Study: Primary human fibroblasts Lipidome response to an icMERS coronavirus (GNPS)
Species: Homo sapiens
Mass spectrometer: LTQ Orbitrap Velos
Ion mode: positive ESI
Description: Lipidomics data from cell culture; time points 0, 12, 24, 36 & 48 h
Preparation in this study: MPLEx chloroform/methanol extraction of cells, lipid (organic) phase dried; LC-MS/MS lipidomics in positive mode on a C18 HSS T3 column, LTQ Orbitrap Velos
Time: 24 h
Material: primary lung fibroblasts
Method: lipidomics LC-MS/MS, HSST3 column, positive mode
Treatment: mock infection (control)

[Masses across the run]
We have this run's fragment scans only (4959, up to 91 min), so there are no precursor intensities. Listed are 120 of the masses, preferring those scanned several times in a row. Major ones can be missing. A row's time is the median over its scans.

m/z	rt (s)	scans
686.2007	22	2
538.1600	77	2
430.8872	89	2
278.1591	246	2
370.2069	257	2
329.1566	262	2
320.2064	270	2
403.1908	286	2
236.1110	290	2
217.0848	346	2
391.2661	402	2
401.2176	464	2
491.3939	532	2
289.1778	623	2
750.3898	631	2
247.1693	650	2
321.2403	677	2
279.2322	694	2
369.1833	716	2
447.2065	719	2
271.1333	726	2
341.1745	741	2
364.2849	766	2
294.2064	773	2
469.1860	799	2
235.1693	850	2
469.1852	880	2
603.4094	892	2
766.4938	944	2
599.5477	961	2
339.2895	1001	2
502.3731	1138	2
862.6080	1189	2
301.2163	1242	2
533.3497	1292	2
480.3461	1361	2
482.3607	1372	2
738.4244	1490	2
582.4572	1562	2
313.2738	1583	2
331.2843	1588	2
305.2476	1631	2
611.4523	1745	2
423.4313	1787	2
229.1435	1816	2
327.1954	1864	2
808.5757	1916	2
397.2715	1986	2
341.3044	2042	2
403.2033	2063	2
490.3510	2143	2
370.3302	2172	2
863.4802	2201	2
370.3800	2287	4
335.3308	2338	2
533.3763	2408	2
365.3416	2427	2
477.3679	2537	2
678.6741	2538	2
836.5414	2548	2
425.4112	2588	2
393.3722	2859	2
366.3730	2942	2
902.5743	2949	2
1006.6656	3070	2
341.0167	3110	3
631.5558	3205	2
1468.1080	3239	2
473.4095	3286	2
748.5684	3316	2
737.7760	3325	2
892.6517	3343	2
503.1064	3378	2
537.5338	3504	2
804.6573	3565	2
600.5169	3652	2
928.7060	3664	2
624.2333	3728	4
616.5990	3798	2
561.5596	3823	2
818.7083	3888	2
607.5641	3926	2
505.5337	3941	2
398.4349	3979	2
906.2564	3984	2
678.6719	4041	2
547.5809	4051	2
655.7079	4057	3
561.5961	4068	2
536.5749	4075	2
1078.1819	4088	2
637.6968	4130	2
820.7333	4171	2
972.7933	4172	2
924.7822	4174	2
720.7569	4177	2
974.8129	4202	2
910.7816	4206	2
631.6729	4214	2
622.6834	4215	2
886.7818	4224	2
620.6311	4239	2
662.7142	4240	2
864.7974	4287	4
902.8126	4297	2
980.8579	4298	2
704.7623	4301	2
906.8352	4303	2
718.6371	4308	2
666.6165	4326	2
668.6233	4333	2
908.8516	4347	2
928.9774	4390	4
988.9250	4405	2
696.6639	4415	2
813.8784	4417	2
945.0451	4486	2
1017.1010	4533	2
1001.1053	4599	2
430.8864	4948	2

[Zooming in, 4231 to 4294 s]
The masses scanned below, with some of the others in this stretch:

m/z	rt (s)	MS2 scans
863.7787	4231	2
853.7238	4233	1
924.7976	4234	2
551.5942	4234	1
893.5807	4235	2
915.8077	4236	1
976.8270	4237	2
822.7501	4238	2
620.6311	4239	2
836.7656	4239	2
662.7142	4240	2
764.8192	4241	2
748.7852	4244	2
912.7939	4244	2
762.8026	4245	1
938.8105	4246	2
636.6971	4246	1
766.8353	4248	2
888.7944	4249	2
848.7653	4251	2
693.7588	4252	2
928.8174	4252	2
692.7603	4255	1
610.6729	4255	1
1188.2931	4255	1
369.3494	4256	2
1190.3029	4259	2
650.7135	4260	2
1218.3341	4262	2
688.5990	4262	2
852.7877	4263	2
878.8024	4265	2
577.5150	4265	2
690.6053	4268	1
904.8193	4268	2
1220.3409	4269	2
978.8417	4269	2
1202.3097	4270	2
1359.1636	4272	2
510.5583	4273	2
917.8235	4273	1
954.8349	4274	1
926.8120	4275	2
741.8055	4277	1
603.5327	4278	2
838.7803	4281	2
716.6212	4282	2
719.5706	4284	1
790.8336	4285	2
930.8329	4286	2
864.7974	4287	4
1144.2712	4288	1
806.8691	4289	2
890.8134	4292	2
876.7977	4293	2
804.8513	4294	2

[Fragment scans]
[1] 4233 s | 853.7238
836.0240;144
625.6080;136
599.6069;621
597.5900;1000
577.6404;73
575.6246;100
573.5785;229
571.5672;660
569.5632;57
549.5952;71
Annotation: Likely formula C53H98O6 ([M+Na]+, ion C53H98NaO6+). Likely class: Glycerolipids. A better scan would help confirm this.
Assigned peaks: 625.6080 C40H81O4+; 571.5672 C36H75O4+; 549.5952 C38H77O+

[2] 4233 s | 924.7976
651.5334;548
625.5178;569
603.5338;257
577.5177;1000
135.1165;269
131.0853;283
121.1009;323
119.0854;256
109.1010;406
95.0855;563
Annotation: [M+NH4]+ of TG 56:6, C59H102O6 (rule-based lipid annotation).
Assigned peaks: 651.5334 C43H71O4+; 625.5178 C41H69O4+; 603.5338 C39H71O4+; 577.5177 C37H69O4+; 135.1165 C10H15+; 131.0853 C10H11+; 121.1009 C9H13+; 119.0854 C9H11+; 109.1010 C8H13+; 95.0855 C7H11+

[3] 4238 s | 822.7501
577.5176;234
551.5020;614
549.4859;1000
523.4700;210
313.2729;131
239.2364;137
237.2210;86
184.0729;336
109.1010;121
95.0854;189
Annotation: [M+NH4]+ of TG 48:1, C51H96O6 (rule-based lipid annotation). Sum composition; the individual chains are not resolved.
Assigned peaks: 577.5176 C37H69O4+; 551.5020 C35H67O4+; 549.4859 C35H65O4+; 523.4700 C33H63O4+; 313.2729 C19H37O3+; 239.2364 C16H31O+; 237.2210 C16H29O+; 109.1010 C8H13+; 95.0854 C7H11+

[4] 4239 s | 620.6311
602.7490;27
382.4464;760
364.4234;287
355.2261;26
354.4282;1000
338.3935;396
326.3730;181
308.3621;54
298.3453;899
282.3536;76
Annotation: Composition C41H82NO2+; not identified further. A better scan would help confirm this.

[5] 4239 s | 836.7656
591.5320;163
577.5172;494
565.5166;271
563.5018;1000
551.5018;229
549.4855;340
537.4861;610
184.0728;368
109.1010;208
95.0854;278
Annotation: [M+NH4]+ of TG 49:1, C52H98O6 (rule-based lipid annotation).
Assigned peaks: 591.5320 C38H71O4+; 577.5172 C37H69O4+; 565.5166 C36H69O4+; 563.5018 C36H67O4+; 551.5018 C35H67O4+; 549.4855 C35H65O4+; 537.4861 C34H65O4+; 109.1010 C8H13+; 95.0854 C7H11+

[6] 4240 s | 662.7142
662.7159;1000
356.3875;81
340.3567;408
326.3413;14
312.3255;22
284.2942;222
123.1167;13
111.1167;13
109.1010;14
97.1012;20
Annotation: Tentative composition C45H92NO+.
Chance of each structure for C45H91NO [M+H]+: CCCCCCCCCCCCCCCCCCCCCCCNC(=O)CCCCCCCCCCCCCCCCCCCCC (in silico) 17%; not listed 83%
Assigned peaks: 662.7159 C45H92NO+ (precursor); 356.3875 C23H50NO+; 340.3567 C22H46NO+; 312.3255 C20H42NO+; 284.2942 C18H38NO+; 97.1012 C7H13+

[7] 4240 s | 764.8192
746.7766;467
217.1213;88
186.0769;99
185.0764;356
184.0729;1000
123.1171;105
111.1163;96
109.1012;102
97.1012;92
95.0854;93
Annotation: Low-mass fragments fit 123.1171 C9H15+, 111.1163 C8H15+, 109.1012 C8H13+, 97.1012 C7H13+.

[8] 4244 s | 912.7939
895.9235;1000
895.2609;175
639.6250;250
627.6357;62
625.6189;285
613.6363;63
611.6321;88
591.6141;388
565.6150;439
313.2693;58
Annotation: Tentative composition C58H106NO6+.

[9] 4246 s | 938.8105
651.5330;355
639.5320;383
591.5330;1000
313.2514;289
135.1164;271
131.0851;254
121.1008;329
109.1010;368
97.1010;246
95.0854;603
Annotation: [M+NH4]+ of TG 57:6, C60H104O6 (rule-based lipid annotation). Sum composition; the individual chains are not resolved.
Assigned peaks: 651.5330 C43H71O4+; 639.5320 C42H71O4+; 591.5330 C38H71O4+; 313.2514 C22H33O+; 135.1164 C10H15+; 131.0851 C10H11+; 121.1008 C9H13+; 109.1010 C8H13+; 97.1010 C7H13+; 95.0854 C7H11+

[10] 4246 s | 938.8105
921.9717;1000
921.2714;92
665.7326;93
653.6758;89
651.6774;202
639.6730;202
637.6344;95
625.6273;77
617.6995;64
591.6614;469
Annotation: Tentative composition C60H108NO6+. A better scan would help confirm this.

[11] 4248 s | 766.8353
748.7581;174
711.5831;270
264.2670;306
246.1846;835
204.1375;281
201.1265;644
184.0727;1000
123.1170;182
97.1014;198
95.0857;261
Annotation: Low-mass fragments fit 123.1170 C9H15+, 97.1014 C7H13+, 95.0857 C7H11+.

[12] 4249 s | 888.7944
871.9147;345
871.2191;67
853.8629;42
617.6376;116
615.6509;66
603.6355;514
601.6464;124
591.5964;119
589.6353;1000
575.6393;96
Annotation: Tentative composition C56H106NO6+. A better scan would help confirm this.

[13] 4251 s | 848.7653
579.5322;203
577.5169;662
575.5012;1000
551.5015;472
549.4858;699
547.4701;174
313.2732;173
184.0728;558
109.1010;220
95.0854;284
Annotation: Level 3: TG 50:2 | C53H98O6 | [M+NH4]+. Only the total of carbons and double bonds is known.
Assigned peaks: 579.5322 C37H71O4+; 577.5169 C37H69O4+; 575.5012 C37H67O4+; 551.5015 C35H67O4+; 549.4858 C35H65O4+; 547.4701 C35H63O4+; 313.2732 C19H37O3+; 109.1010 C8H13+; 95.0854 C7H11+

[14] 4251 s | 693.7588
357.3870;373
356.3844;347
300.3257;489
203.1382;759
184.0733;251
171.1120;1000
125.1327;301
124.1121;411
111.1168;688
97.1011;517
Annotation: Low-mass fragments fit 125.1327 C9H17+, 124.1121 C8H14N+, 111.1168 C8H15+, 97.1011 C7H13+.

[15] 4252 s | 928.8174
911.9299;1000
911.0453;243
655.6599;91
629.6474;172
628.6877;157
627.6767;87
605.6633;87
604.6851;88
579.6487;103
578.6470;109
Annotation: Tentative composition C59H108NO6+. The selected precursor is its M+2 isotope peak.

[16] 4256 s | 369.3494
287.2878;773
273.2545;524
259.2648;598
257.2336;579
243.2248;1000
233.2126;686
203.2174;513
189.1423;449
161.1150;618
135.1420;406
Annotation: Composition C27H45+; not identified further. A better scan would help confirm this. Much of the strong signal is not assigned to this ion.

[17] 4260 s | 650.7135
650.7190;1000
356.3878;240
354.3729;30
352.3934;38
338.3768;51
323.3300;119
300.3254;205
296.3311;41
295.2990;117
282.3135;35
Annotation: Candidate ion formulas, none certain: C44H92NO+ 0.20.

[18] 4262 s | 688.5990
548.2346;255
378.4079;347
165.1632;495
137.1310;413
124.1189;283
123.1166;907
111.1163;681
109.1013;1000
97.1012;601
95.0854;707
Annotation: Tentative composition C47H78NO2+.
Assigned peaks: 378.4079 C26H52N+; 165.1632 C12H21+; 137.1310 C10H17+; 123.1166 C9H15+; 111.1163 C8H15+; 109.1013 C8H13+; 97.1012 C7H13+; 95.0854 C7H11+

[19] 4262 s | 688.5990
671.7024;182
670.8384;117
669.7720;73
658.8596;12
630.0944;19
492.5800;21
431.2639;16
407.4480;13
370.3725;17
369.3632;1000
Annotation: Tentative composition C47H78NO2+. A better scan would help confirm this.

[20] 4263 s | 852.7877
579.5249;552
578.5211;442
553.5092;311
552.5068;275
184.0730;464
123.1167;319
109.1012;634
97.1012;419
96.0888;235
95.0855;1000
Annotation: Low-mass fragments fit 109.1012 C8H13+, 97.1012 C7H13+.

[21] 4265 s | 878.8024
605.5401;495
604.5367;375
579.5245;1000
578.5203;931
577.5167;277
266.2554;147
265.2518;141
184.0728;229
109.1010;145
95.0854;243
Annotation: Tentative composition C55H106NO6+. The selected precursor is its M+2 isotope peak.

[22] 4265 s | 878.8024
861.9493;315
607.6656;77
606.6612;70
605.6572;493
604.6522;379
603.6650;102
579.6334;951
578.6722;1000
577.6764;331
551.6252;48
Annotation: Tentative composition C55H106NO6+. The selected precursor is its M+2 isotope peak.

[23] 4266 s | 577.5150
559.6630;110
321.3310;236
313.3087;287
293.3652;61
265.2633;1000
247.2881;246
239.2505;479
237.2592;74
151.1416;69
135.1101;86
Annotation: Composition C37H69O4+; not identified further. A better scan would help confirm this.

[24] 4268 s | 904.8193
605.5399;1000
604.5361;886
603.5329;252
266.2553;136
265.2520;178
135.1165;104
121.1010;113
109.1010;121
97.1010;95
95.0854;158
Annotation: Tentative composition C57H108NO6+. The selected precursor is its M+2 isotope peak.

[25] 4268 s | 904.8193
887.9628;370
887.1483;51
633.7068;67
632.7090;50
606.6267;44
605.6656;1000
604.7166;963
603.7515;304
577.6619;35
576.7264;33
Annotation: Tentative composition C57H108NO6+. The selected precursor is its M+2 isotope peak.

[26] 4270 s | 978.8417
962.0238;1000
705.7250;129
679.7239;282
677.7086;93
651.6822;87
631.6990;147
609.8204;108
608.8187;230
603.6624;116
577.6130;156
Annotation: Tentative composition C63H112NO6+. A better scan would help confirm this.

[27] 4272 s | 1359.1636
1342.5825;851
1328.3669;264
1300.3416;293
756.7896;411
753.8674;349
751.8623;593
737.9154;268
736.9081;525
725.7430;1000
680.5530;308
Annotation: Tentative composition C94H152NO4+. This ion alone may not settle the call. Much of the strong signal is not assigned to this ion.

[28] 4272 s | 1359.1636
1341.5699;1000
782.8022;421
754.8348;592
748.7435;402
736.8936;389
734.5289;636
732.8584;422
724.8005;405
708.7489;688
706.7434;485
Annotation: Tentative composition C94H152NO4+. This ion alone may not settle the call. Much of the strong signal is not assigned to this ion.

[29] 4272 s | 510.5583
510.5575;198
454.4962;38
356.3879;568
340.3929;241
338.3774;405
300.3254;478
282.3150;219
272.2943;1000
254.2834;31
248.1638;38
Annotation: Likely formula C34H72NO ([M]+, ion C34H72NO+).
Chance of each structure for C34H72NO [M]+: CCCCCCCCCCCCCCCCC[N+](CCO)(CCCC)CCCCCCCCCCC (in silico) 14%; not listed 86%
Assigned peaks: 510.5575 C34H72NO+ (precursor); 356.3879 C23H50NO+ (C11H22 lost); 340.3929 C23H50N+ (C11H22O lost); 338.3774 C23H48N+ (C11H24O lost); 300.3254 C19H42NO+; 282.3150 C19H40N+; 272.2943 C17H38NO+

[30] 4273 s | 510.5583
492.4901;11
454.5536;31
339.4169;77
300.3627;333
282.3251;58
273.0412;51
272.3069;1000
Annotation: Composition C34H72NO+; not identified further. A better scan would help confirm this. Much of the strong signal is not assigned to this ion.

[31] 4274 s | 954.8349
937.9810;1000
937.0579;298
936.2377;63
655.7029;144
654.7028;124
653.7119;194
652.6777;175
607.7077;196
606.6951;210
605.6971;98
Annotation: Tentative composition C61H110NO6+. The selected precursor is its M+2 isotope peak.

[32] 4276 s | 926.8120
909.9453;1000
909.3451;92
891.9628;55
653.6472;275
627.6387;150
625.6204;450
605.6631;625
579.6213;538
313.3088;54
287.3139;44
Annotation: Tentative composition C59H108NO6+. A better scan would help confirm this.

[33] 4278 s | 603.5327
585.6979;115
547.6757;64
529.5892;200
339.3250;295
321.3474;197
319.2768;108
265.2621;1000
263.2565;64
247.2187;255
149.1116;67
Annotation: Composition C39H71O4+; not identified further. A better scan would help confirm this.

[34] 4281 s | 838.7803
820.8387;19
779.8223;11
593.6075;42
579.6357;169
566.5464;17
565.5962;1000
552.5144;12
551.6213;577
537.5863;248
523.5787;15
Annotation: Composition C52H104NO6+; not identified further. Likely class: Glycerolipids. A better scan would help confirm this.
Assigned peaks: 565.5962 C38H77O2+

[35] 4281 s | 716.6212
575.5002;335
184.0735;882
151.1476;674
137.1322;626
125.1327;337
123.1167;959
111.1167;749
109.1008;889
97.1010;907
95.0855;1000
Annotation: Candidate ion formulas, none certain: C45H82NO5+ 0.16. Low-mass fragments fit 125.1327 C9H17+, 111.1167 C8H15+, 97.1010 C7H13+.

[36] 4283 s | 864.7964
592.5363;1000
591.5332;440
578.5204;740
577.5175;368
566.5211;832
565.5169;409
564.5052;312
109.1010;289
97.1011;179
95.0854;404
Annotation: Level 3: TG 51:1 | C54H102O6 | [M+NH4]+. Sum composition; the individual chains are not resolved.
Assigned peaks: 591.5332 C38H71O4+; 577.5175 C37H69O4+; 565.5169 C36H69O4+; 109.1010 C8H13+; 97.1011 C7H13+; 95.0854 C7H11+

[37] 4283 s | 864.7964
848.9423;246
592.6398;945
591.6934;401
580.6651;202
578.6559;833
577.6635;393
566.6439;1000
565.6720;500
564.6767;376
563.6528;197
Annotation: Composition C54H106NO6+; not identified further. A better scan would help confirm this.

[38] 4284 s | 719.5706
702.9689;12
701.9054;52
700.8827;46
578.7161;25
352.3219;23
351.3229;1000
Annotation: Tentatively the lipid CE 22:6 (C49H76O2, [M+Na]+). This ion alone may not settle the call.

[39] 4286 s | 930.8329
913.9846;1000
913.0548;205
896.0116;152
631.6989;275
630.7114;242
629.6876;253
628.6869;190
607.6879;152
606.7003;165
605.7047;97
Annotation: Tentative composition C59H110NO6+. The selected precursor is its M+2 isotope peak.

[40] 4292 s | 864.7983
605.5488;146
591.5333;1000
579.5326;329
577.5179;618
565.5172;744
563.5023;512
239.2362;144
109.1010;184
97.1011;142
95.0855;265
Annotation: Level 3: TG 51:1 | C54H102O6 | [M+NH4]+.
Assigned peaks: 605.5488 C39H73O4+; 591.5333 C38H71O4+; 579.5326 C37H71O4+; 577.5179 C37H69O4+; 565.5172 C36H69O4+; 563.5023 C36H67O4+; 239.2362 C16H31O+; 109.1010 C8H13+; 97.1011 C7H13+; 95.0855 C7H11+

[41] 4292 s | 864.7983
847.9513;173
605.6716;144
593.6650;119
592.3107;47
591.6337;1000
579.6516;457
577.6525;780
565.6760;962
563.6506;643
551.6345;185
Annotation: Composition C54H106NO6+; not identified further. Likely class: Glycerolipids. A better scan would help confirm this.
Assigned peaks: 563.6506 C40H83+

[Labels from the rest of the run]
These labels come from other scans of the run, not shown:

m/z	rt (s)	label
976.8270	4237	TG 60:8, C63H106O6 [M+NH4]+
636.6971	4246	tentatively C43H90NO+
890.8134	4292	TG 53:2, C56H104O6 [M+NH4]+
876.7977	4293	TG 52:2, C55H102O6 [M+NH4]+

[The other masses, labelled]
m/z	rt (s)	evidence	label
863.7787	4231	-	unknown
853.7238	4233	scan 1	probably C53H98O6 [M+Na]+
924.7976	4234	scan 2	TG 56:6, C59H102O6 [M+NH4]+
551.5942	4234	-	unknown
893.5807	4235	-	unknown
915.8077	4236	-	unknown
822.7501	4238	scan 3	TG 48:1, C51H96O6 [M+NH4]+
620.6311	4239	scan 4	probably C41H82NO2+
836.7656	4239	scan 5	TG 49:1, C52H98O6 [M+NH4]+
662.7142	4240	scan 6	tentatively C45H92NO+
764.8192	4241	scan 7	unknown
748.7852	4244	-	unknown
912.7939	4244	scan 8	tentatively C58H106NO6+
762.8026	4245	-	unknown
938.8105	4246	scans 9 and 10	TG 57:6, C60H104O6 [M+NH4]+
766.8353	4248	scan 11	unknown
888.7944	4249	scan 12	tentatively C56H106NO6+
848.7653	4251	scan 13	TG 50:2, C53H98O6 [M+NH4]+
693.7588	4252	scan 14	unknown
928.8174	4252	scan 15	perhaps an isotope peak of C59H108NO6+
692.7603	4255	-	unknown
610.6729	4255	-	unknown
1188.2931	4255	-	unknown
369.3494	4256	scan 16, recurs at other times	probably C27H45+ (the spectrum may be mixed) (perhaps background, or a peak's tail)
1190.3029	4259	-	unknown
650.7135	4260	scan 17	unknown
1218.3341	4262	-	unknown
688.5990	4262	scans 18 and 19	tentatively C47H78NO2+
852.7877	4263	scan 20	unknown
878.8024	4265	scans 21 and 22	perhaps an isotope peak of C55H106NO6+
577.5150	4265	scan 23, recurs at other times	probably C37H69O4+ (perhaps background, or a peak's tail)
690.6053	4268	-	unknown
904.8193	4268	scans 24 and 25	perhaps an isotope peak of C57H108NO6+
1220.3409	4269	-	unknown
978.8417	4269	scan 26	tentatively C63H112NO6+
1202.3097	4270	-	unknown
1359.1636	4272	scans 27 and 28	tentatively C94H152NO4+ (the spectrum may be mixed)
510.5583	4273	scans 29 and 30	probably C34H72NO [M]+
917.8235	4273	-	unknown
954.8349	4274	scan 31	perhaps an isotope peak of C61H110NO6+
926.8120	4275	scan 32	tentatively C59H108NO6+
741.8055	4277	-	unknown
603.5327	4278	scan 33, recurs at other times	probably C39H71O4+ (perhaps background, or a peak's tail)
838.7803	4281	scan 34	probably C52H104NO6+
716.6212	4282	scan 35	unknown
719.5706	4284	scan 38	tentatively CE 22:6, C49H76O2 [M+Na]+
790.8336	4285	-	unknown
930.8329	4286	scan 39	perhaps an isotope peak of C59H110NO6+
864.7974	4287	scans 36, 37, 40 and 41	TG 51:1, C54H102O6 [M+NH4]+
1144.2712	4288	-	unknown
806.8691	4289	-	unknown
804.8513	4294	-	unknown